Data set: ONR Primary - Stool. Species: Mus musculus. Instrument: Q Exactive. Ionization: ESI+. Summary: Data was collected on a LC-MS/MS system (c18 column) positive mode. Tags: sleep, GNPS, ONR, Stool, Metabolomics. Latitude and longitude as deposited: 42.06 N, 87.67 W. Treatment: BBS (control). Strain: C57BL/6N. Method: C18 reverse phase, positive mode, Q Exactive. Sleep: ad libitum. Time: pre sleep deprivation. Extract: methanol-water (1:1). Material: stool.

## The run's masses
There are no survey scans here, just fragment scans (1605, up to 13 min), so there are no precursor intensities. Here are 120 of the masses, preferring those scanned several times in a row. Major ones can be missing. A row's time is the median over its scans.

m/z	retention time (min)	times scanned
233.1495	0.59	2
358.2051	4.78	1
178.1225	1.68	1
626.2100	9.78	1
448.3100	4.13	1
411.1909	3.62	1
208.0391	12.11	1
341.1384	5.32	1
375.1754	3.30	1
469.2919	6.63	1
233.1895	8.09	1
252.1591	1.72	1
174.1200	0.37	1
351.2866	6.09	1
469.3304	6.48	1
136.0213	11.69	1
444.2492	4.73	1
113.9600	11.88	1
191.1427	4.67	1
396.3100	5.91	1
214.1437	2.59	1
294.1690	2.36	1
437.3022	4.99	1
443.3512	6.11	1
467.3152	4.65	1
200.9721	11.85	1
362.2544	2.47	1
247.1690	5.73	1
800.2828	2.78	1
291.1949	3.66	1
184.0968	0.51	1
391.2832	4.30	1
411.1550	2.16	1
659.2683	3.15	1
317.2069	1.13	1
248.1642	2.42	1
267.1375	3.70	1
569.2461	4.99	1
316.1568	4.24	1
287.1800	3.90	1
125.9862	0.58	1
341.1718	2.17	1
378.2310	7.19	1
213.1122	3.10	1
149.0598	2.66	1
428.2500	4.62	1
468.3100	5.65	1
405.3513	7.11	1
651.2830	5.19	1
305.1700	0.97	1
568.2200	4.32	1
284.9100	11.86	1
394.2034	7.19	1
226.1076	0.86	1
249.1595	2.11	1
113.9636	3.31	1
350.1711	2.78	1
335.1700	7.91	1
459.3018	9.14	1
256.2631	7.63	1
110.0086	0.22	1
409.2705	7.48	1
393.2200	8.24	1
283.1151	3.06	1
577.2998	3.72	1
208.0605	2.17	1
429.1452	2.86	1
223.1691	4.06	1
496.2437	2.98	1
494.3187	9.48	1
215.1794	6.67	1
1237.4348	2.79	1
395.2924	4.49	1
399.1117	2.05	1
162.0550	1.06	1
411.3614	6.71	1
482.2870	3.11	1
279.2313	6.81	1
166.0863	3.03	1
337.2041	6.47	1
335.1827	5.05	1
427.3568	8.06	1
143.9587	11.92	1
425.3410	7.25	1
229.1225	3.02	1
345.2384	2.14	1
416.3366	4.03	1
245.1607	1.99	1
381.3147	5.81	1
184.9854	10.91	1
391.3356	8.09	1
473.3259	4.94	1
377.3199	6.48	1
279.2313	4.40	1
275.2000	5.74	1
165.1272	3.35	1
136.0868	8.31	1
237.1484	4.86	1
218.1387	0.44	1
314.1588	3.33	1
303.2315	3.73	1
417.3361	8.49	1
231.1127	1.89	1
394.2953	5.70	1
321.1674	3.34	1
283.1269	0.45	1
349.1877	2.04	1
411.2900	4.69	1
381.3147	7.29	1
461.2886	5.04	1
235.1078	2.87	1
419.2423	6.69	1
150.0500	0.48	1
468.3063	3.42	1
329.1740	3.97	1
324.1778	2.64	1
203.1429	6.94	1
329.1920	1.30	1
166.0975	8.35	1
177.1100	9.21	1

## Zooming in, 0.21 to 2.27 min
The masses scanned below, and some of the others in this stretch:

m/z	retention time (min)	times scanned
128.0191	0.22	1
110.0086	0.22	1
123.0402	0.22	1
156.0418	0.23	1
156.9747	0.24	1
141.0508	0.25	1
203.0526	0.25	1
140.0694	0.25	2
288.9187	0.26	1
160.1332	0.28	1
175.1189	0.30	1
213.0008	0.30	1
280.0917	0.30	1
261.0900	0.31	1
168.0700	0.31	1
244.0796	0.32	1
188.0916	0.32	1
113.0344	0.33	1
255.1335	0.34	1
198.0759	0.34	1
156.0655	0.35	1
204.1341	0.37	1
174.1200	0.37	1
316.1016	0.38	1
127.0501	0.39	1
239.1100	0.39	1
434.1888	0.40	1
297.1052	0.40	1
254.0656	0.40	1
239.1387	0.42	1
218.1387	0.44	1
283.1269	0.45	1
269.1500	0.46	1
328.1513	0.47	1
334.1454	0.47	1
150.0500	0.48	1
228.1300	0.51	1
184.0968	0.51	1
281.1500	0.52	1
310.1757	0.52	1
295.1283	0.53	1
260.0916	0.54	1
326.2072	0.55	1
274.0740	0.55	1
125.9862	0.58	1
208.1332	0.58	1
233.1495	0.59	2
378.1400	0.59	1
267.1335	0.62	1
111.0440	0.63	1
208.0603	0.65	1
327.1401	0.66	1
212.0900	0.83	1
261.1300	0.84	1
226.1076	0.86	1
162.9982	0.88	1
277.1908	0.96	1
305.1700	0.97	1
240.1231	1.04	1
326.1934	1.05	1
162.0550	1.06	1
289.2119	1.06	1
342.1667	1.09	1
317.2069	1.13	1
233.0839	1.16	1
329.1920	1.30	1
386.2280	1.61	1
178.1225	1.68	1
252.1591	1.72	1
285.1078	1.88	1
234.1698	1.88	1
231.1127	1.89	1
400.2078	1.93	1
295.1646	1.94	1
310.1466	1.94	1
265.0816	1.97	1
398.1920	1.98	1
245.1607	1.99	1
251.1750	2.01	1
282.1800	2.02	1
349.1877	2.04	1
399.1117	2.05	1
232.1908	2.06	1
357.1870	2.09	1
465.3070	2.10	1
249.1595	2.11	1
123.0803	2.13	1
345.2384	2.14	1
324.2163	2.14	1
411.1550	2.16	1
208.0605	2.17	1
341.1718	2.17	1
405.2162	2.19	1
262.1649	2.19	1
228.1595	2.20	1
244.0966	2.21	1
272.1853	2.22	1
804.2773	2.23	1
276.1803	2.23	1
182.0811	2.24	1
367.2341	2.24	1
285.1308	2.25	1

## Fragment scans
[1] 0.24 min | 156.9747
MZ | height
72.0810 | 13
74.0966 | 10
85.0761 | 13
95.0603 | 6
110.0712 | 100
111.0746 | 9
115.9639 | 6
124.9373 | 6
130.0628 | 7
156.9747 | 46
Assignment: No annotation.

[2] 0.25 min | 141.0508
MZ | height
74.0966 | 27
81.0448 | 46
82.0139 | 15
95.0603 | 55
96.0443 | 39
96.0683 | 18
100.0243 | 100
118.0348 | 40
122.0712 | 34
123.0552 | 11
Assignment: Probably not a sample metabolite as such: magnesium adduct ion, MgC4H9N2O2+. A better scan would help confirm this.

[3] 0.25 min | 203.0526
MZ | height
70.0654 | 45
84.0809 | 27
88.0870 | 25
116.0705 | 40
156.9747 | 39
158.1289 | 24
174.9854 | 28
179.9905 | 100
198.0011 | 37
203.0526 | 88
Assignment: No confident match or formula.

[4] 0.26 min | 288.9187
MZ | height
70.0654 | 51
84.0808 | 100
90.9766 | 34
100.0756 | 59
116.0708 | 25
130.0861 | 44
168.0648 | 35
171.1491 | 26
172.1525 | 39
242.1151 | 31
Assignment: Small ions: 84.0808 C5H10N+, 70.0654 C4H8N+.

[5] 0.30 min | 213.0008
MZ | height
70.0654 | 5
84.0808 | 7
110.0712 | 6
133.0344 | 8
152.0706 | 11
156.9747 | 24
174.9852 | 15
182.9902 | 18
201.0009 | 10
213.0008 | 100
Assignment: Mass differences fit CH2O to 182.9902, HPO3 to 133.0344.

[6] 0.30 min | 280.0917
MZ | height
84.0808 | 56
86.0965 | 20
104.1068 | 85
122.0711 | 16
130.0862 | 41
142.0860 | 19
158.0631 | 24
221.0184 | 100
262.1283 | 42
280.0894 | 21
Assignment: Glycero-3-phosphocholine, C[N+](C)(C)CCOP(=O)([O-])OCC(O)CO; C8H20NO6P, [M+Na]+. No standard was run. Likely class: Glycerophospholipids. A better scan would help confirm this.
Chance of each structure for C8H20NO6P [M+Na]+: Glycero-3-phosphocholine, C[N+](C)(C)CCOP(=O)([O-])OCC(O)CO 0.91 | not listed 0.09
Assigned peaks: 280.0894 C8H20NNaO6P+ precursor | 221.0184 C5H11NaO6P+ (*CCOP(=O)([O-])OCC(O)CO) | 142.0860 C7H12NO2+ | 130.0862 C6H12NO2+ | 104.1068 C5H14NO+ choline | 86.0965 C5H12N+ | 84.0808 C5H10N+

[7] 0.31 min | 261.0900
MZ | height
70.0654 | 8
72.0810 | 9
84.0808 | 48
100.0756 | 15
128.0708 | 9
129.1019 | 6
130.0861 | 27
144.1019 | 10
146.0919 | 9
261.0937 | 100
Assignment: Formula candidates: C10H17N2O4S+ 0.34. Small ions: 144.1019 C7H14NO2+, 130.0861 C6H12NO2+, 129.1019 C6H13N2O+, 128.0708 C6H10NO2+, 100.0756 C5H10NO+, 84.0808 C5H10N+, 72.0810 C4H10N+, 70.0654 C4H8N+.

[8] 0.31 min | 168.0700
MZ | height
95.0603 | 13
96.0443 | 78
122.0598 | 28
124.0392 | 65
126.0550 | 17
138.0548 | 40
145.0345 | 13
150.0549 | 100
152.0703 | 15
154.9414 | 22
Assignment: Small ions: 95.0603 C5H7N2+.

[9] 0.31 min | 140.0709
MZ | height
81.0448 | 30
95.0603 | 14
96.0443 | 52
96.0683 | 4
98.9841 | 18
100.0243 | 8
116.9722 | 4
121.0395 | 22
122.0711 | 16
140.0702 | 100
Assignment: Tentative composition C7H10NO2+. The call may need more than this one scan.

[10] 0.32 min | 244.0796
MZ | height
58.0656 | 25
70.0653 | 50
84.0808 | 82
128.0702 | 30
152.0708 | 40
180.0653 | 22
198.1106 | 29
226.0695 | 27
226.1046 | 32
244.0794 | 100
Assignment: Likely formula C8H15NO6 ([M+Na]+, ion C8H15NNaO6+). A better scan would help confirm this.
Chance of each structure for C8H15NO6 [M+Na]+: N-acetylglucosamine, CC(=O)NC1C(O)OC(CO)C(O)C1O 0.18 | CN(C=O)C1C(O)OC(CO)C(O)C1O 0.10 | N-Acetyl-D-Mannosamine, CC(=O)NC(C=O)C(O)C(O)C(O)CO 0.07 | not listed 0.65
Assigned peaks: 244.0794 C8H15NNaO6+ precursor | 152.0708 C8H10NO2+ | 128.0702 C6H10NO2+ | 84.0808 C5H10N+ | 70.0653 C4H8N+ | 58.0656 C3H8N+

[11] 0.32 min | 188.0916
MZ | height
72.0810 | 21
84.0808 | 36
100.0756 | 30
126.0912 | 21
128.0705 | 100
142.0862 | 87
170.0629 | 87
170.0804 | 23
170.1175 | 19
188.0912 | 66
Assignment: Likely formula C8H13NO4 ([M+H]+, ion C8H14NO4+).
Assigned peaks: 188.0912 C8H14NO4+ precursor | 170.0804 C8H12NO3+ | 142.0862 C7H12NO2+ | 128.0705 C6H10NO2+ | 126.0912 C7H12NO+ | 100.0756 C5H10NO+ | 84.0808 C5H10N+ | 72.0810 C4H10N+

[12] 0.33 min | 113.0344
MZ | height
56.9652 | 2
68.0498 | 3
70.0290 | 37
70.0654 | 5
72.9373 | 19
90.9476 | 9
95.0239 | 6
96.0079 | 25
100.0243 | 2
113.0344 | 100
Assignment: Likely Uracil, O=c1cc[nH]c(=O)[nH]1 (C4H4N2O2, [M+H]+). Likely class: Diazines.
Chance of each structure for C4H4N2O2 [M+H]+: Uracil, O=c1cc[nH]c(=O)[nH]1 0.79 | not listed 0.21
Assigned peaks: 113.0344 C4H5N2O2+ precursor | 96.0079 C4H2NO2+ | 95.0239 C4H3N2O+ | 70.0290 C3H4NO+

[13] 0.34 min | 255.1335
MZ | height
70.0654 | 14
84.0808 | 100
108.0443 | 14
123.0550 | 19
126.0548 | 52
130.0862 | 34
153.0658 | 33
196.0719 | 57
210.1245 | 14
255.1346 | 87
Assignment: Likely formula C12H18N2O4 ([M+H]+, ion C12H19N2O4+). Likely class: Carboxylic acids and derivatives.
Chance of each structure for C12H18N2O4 [M+H]+: Pyridosine, Cc1cc(=O)c(O)cn1CCCCC(N)C(=O)O 0.17 | Furosine, NC(CCCCNCC(=O)c1ccco1)C(=O)O 0.06 | not listed 0.77
Assigned peaks: 255.1346 C12H19N2O4+ precursor | 153.0658 C7H9N2O2+ | 130.0862 C6H12NO2+ | 126.0548 C6H8NO2+ | 123.0550 C6H7N2O+ | 108.0443 C6H6NO+ | 84.0808 C5H10N+ | 70.0654 C4H8N+

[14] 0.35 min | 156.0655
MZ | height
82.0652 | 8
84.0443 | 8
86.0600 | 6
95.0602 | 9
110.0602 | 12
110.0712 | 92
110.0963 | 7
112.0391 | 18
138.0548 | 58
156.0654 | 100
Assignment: Ion formula C7H10NO3+; adduct and structure open. A better scan would help confirm this.

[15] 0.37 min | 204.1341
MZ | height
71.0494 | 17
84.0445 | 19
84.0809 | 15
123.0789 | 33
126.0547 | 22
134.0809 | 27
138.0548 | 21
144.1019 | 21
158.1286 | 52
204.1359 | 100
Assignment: Formula candidates: C8H18N3O3+ 0.87. Top candidate: [M+H]+ of C8H17N3O3. Assuming C8H18N3O3+: peaks explained: 158.1286 C7H16N3O+, 144.1019 C7H14NO2+, 134.0809 C5H12NO3+, 126.0547 C6H8NO2+, 84.0809 C5H10N+, 84.0445 C4H6NO+, 71.0494 C4H7O+. Mass differences fit CH2O2 to 158.1286.

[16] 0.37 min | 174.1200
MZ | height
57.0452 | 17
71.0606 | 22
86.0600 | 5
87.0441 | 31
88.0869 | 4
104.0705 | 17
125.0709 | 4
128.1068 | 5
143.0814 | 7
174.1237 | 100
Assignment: Unassigned.

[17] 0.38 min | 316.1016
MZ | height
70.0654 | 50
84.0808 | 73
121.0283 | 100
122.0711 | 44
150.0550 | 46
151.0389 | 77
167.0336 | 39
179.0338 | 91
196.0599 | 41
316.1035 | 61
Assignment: Tentative composition C13H18NO8+.
Chance of each structure for C13H19NO9 [M+H-H2O]+: 5-N-Acetyl-9-O-acetyl-2-deoxy-2,3-didehydro-neuraminic acid, CC(=O)NC1C(O)C=C(C(=O)O)OC1C(O)C(O)COC(C)=O 0.12 | not listed 0.88
Assigned peaks: 316.1035 C13H18NO8+ precursor | 196.0599 C9H10NO4+ | 179.0338 C9H7O4+ | 167.0336 C8H7O4+ | 151.0389 C8H7O3+ | 150.0550 C8H8NO2+ | 121.0283 C7H5O2+ | 84.0808 C5H10N+ | 70.0654 C4H8N+

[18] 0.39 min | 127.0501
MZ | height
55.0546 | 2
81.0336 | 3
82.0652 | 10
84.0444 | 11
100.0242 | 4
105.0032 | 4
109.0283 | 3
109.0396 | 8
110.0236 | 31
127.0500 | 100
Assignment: Likely Thymine, Cc1cnc(O)nc1O (C5H6N2O2, [M+H]+). Likely class: Diazines.
Chance of each structure for C5H6N2O2 [M+H]+: Thymine, Cc1cnc(O)nc1O 0.87 | not listed 0.13
Assigned peaks: 127.0500 C5H7N2O2+ precursor | 110.0236 C5H4NO2+ | 109.0396 C5H5N2O+ | 84.0444 C4H6NO+ | 55.0546 C4H7+

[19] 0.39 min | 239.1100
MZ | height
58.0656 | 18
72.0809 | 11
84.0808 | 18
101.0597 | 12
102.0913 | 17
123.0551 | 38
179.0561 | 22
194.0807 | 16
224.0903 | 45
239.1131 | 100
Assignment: Small ions: 102.0913 C5H12NO+, 101.0597 C5H9O2+, 84.0808 C5H10N+, 72.0809 C4H10N+, 58.0656 C3H8N+.

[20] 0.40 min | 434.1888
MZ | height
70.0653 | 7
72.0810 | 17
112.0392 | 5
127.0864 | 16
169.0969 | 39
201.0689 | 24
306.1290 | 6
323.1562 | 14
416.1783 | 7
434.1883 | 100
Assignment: Likely formula C17H31N5O4S2 ([M+H]+, ion C17H32N5O4S2+). Likely class: Carboxylic acids and derivatives.
Assigned peaks: 434.1883 C17H32N5O4S2+ precursor | 416.1783 C17H30N5O3S2+ | 323.1562 C12H27N4O2S2+ | 306.1290 C12H24N3O2S2+ | 169.0969 C8H13N2O2+ | 127.0864 C6H11N2O+ | 112.0392 C5H6NO2+ | 72.0810 C4H10N+ | 70.0653 C4H8N+

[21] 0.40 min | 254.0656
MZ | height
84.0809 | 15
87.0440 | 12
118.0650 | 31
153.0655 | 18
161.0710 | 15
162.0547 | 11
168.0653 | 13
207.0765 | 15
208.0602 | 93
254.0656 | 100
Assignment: Likely formula C11H11NO6 ([M+H]+, ion C11H12NO6+).
Assigned peaks: 254.0656 C11H12NO6+ precursor | 208.0602 C10H10NO4+ | 168.0653 C8H10NO3+ | 162.0547 C9H8NO2+ | 118.0650 C8H8N+ | 87.0440 C4H7O2+

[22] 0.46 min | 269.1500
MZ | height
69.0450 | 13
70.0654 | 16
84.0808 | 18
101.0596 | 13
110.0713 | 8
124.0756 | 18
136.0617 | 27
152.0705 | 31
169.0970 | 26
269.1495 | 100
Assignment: Small ions: 169.0970 C8H13N2O2+, 152.0705 C8H10NO2+, 136.0617 C5H6N5+, 124.0756 C7H10NO+, 110.0713 C5H8N3+, 101.0596 C5H9O2+, 84.0808 C5H10N+, 70.0654 C4H8N+, 69.0450 C3H5N2+.

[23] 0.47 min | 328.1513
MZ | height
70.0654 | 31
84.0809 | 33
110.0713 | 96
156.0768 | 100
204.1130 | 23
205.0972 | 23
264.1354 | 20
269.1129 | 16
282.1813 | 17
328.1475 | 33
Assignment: Formula candidates: C14H22N3O6+ 0.42; C15H18N7O2+ 0.12. Mass differences fit CH2O2 + H2O to 264.1354. Small ions: 156.0768 C6H10N3O2+, 110.0713 C5H8N3+, 84.0809 C5H10N+, 70.0654 C4H8N+.

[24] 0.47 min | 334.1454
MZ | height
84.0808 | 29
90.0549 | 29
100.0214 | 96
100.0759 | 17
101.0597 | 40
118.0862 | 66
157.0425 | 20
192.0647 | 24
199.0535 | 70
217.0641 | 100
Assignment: Small ions: 118.0862 C5H12NO2+, 101.0597 C5H9O2+, 100.0759 C5H10NO+, 90.0549 C3H8NO2+, 84.0808 C5H10N+.

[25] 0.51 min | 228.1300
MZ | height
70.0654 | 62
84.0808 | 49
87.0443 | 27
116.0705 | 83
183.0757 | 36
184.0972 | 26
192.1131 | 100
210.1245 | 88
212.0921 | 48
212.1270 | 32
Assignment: Small ions: 116.0705 C5H10NO2+, 84.0808 C5H10N+.

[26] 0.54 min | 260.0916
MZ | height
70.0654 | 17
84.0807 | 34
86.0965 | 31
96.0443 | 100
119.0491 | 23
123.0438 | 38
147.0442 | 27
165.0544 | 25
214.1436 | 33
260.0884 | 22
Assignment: Tentative composition C14H14NO4+.
Chance of each structure for C14H14NO4 [M]+: O=C(O)C(Cc1ccc(O)cc1)[n+]1cccc(O)c1 (in silico) 0.12 | not listed 0.88
Assigned peaks: 165.0544 C9H9O3+ | 147.0442 C9H7O2+ | 123.0438 C7H7O2+ | 119.0491 C8H7O+ | 96.0443 C5H6NO+ | 70.0654 C4H8N+

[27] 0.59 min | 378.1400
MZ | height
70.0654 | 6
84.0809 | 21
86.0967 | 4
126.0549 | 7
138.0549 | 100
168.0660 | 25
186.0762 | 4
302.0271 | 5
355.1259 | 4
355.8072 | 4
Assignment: Tentative composition C15H24NO10+. A better scan would help confirm this.
Assigned peaks: 186.0762 C8H12NO4+ | 168.0660 C8H10NO3+ | 138.0549 C7H8NO2+ | 126.0549 C6H8NO2+ | 86.0967 C5H12N+ | 84.0809 C5H10N+ | 70.0654 C4H8N+

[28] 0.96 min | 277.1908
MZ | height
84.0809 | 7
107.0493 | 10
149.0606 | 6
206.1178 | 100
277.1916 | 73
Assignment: Likely formula C16H24N2O2 ([M+H]+, ion C16H25N2O2+).
Chance of each structure for C16H24N2O2 [M+H]+: O=C(CCc1ccc(O)cc1)NCCCN1CCCC1 (in silico) 0.21 | not listed 0.79
Assigned peaks: 277.1916 C16H25N2O2+ precursor | 206.1178 C12H16NO2+ | 149.0606 C9H9O2+ | 107.0493 C7H7O+ | 84.0809 C5H10N+

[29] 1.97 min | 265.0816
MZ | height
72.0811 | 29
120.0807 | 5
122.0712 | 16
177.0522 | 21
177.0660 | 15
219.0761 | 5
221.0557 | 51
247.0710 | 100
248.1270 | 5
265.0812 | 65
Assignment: Tentative composition C12H13N2O5+.
Assigned peaks: 265.0812 C12H13N2O5+ precursor | 247.0710 C12H11N2O4+ | 221.0557 C10H9N2O4+ | 219.0761 C11H11N2O3+ | 177.0660 C9H9N2O2+ | 120.0807 C8H10N+

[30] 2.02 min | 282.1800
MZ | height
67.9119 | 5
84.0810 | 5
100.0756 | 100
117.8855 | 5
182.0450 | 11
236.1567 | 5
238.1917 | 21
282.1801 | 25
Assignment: Ion formula C14H24N3O3+; adduct and structure open.
Assigned peaks: 282.1801 C14H24N3O3+ precursor | 238.1917 C13H24N3O+ | 100.0756 C5H10NO+ | 84.0810 C5H10N+

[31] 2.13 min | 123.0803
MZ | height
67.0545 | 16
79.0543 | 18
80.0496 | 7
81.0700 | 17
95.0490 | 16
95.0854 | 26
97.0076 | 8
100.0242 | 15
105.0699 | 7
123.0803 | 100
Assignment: Ion formula C8H11O+; adduct and structure open.
Assigned peaks: 123.0803 C8H11O+ precursor | 105.0699 C8H9+ | 95.0854 C7H11+ | 95.0490 C6H7O+ | 81.0700 C6H9+ | 79.0543 C6H7+ | 67.0545 C5H7+

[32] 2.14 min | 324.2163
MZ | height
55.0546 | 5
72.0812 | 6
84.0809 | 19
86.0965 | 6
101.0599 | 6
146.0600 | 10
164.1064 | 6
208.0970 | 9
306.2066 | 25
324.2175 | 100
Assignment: Ion formula C18H30NO4+; adduct and structure open.
Chance of each structure for C18H29NO4 [M+H]+: Cicloprolol, CC(C)NCC(O)COc1ccc(OCCOCC2CC2)cc1 0.25 | CCCCCC(O)C=CCN(C)CC(O)c1ccc(O)c(O)c1 0.09 | not listed 0.66
Assigned peaks: 324.2175 C18H30NO4+ precursor | 306.2066 C18H28NO3+ | 208.0970 C11H14NO3+ | 164.1064 C10H14NO+ | 146.0600 C9H8NO+ | 101.0599 C5H9O2+ | 86.0965 C5H12N+ | 84.0809 C5H10N+ | 72.0812 C4H10N+ | 55.0546 C4H7+

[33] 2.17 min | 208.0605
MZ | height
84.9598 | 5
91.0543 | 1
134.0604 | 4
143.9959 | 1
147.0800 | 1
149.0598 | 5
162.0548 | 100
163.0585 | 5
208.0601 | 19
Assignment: Likely formula C10H9NO4 ([M+H]+, ion C10H10NO4+).
Assigned peaks: 208.0601 C10H10NO4+ precursor | 162.0548 C9H8NO2+ | 149.0598 C9H9O2+

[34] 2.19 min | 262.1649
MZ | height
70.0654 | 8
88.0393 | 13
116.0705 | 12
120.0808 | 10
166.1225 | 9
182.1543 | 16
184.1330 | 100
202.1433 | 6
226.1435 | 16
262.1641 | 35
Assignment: Ion formula C12H24NO5+; adduct and structure open.
Assigned peaks: 262.1641 C12H24NO5+ precursor | 226.1435 C12H20NO3+ | 202.1433 C10H20NO3+ | 184.1330 C10H18NO2+ | 182.1543 C11H20NO+ | 166.1225 C10H16NO+ | 120.0808 C8H10N+ | 116.0705 C5H10NO2+ | 88.0393 C3H6NO2+ | 70.0654 C4H8N+

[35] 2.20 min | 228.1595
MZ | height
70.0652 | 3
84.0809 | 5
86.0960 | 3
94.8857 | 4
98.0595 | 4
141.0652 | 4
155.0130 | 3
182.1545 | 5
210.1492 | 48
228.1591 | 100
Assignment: Ion formula C12H22NO3+; adduct and structure open.
Assigned peaks: 228.1591 C12H22NO3+ precursor | 210.1492 C12H20NO2+ | 182.1545 C11H20NO+ | 98.0595 C5H8NO+ | 86.0960 C5H12N+ | 84.0809 C5H10N+ | 70.0652 C4H8N+

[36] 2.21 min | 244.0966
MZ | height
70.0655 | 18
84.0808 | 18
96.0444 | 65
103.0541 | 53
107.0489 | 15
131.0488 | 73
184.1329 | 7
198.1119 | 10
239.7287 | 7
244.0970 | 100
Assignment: Ion formula C14H14NO3+; adduct and structure open.
Assigned peaks: 244.0970 C14H14NO3+ precursor | 131.0488 C9H7O+ | 107.0489 C7H7O+ | 103.0541 C8H7+ | 96.0444 C5H6NO+ | 70.0655 C4H8N+

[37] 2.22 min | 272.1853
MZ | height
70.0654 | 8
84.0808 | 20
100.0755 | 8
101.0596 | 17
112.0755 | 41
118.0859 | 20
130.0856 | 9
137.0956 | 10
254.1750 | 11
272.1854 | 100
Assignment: Ion formula C14H26NO4+; adduct and structure open. Likely class: Carboxylic acids and derivatives.
Assigned peaks: 272.1854 C14H26NO4+ precursor | 254.1750 C14H24NO3+ | 137.0956 C9H13O+ | 130.0856 C6H12NO2+ | 118.0859 C5H12NO2+ | 112.0755 C6H10NO+ | 101.0596 C5H9O2+ | 100.0755 C5H10NO+ | 84.0808 C5H10N+ | 70.0654 C4H8N+

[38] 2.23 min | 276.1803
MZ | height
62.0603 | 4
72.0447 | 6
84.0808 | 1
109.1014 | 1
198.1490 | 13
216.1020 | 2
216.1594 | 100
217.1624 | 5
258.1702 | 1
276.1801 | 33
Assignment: Likely formula C13H25NO5 ([M+H]+, ion C13H26NO5+).
Assigned peaks: 276.1801 C13H26NO5+ precursor | 216.1594 C11H22NO3+ | 198.1490 C11H20NO2+ | 72.0447 C3H6NO+

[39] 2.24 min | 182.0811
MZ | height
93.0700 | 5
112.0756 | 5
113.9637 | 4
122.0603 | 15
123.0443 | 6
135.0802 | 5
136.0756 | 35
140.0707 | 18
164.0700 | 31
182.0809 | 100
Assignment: Likely formula C9H11NO3 ([M+H]+, ion C9H12NO3+).
Assigned peaks: 182.0809 C9H12NO3+ precursor | 164.0700 C9H10NO2+ | 140.0707 C7H10NO2+ | 136.0756 C8H10NO+ | 123.0443 C7H7O2+ | 122.0603 C7H8NO+ | 112.0756 C6H10NO+ | 93.0700 C7H9+

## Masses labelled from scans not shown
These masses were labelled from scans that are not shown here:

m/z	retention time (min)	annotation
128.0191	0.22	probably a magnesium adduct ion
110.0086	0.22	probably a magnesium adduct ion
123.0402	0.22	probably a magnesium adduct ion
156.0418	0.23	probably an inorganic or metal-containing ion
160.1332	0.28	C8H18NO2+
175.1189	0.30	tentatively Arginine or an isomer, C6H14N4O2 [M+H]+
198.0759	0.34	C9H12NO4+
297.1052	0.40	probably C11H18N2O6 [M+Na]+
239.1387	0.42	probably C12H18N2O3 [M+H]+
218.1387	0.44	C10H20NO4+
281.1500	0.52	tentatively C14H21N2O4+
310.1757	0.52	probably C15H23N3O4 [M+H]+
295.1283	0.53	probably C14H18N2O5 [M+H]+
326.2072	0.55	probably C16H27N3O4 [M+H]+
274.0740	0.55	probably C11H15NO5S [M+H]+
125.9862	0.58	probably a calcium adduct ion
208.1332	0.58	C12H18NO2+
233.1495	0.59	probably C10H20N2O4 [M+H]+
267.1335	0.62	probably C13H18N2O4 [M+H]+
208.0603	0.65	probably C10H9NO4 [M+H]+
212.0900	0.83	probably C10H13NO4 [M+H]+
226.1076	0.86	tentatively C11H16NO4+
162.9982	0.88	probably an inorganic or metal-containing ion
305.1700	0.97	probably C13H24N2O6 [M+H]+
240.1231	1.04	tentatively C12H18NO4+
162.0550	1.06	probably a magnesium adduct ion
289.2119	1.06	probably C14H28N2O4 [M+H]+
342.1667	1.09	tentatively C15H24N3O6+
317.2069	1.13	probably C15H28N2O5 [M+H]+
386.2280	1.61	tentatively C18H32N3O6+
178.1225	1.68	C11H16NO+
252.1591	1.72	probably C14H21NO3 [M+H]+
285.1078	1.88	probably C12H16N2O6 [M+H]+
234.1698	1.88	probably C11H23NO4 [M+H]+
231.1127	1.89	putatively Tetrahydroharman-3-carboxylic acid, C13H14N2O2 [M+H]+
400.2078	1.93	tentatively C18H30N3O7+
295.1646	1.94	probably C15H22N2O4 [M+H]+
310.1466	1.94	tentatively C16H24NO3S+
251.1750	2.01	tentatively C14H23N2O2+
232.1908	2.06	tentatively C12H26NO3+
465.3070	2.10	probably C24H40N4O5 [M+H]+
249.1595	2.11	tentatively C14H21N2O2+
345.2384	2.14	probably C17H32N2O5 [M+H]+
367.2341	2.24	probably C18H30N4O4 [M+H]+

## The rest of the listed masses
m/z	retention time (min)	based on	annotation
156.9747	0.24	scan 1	unknown
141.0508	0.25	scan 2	probably a magnesium adduct ion
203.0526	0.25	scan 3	unknown
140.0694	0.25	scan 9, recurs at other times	tentatively C7H10NO2+ (perhaps background, or a peak's tail)
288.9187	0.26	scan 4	unknown
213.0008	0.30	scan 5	unknown
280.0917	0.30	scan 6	likely Glycero-3-phosphocholine, C8H20NO6P [M+Na]+
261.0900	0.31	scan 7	unknown
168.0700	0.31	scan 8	unknown
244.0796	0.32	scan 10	probably C8H15NO6 [M+Na]+
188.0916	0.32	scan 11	probably C8H13NO4 [M+H]+
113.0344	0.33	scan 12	likely Uracil, C4H4N2O2 [M+H]+
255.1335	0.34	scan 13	probably C12H18N2O4 [M+H]+
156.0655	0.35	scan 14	probably C7H10NO3+
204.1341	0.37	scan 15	unknown
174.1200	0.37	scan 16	unknown
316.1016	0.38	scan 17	tentatively C13H18NO8+
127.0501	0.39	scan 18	likely Thymine, C5H6N2O2 [M+H]+
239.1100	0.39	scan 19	unknown
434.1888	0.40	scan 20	probably C17H31N5O4S2 [M+H]+
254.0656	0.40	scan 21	probably C11H11NO6 [M+H]+
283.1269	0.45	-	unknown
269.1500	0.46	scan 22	unknown
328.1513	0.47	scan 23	unknown
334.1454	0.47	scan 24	unknown
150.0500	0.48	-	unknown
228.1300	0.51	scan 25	unknown
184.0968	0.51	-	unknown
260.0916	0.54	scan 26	tentatively C14H14NO4+
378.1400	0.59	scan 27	tentatively C15H24NO10+
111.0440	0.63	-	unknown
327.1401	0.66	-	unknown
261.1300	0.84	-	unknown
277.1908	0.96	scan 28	probably C16H24N2O2 [M+H]+
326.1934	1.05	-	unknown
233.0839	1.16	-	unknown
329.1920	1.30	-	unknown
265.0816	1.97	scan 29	tentatively C12H13N2O5+
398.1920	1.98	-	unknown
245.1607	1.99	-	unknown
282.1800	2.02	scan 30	C14H24N3O3+
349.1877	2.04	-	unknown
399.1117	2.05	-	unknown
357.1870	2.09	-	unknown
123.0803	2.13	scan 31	C8H11O+
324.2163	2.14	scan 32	C18H30NO4+
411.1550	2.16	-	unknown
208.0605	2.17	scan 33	probably C10H9NO4 [M+H]+
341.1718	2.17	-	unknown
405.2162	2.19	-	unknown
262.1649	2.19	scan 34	C12H24NO5+
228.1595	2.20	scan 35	C12H22NO3+
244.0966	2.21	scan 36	C14H14NO3+
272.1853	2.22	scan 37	C14H26NO4+
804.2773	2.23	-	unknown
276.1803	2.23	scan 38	probably C13H25NO5 [M+H]+
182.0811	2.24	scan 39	probably C9H11NO3 [M+H]+
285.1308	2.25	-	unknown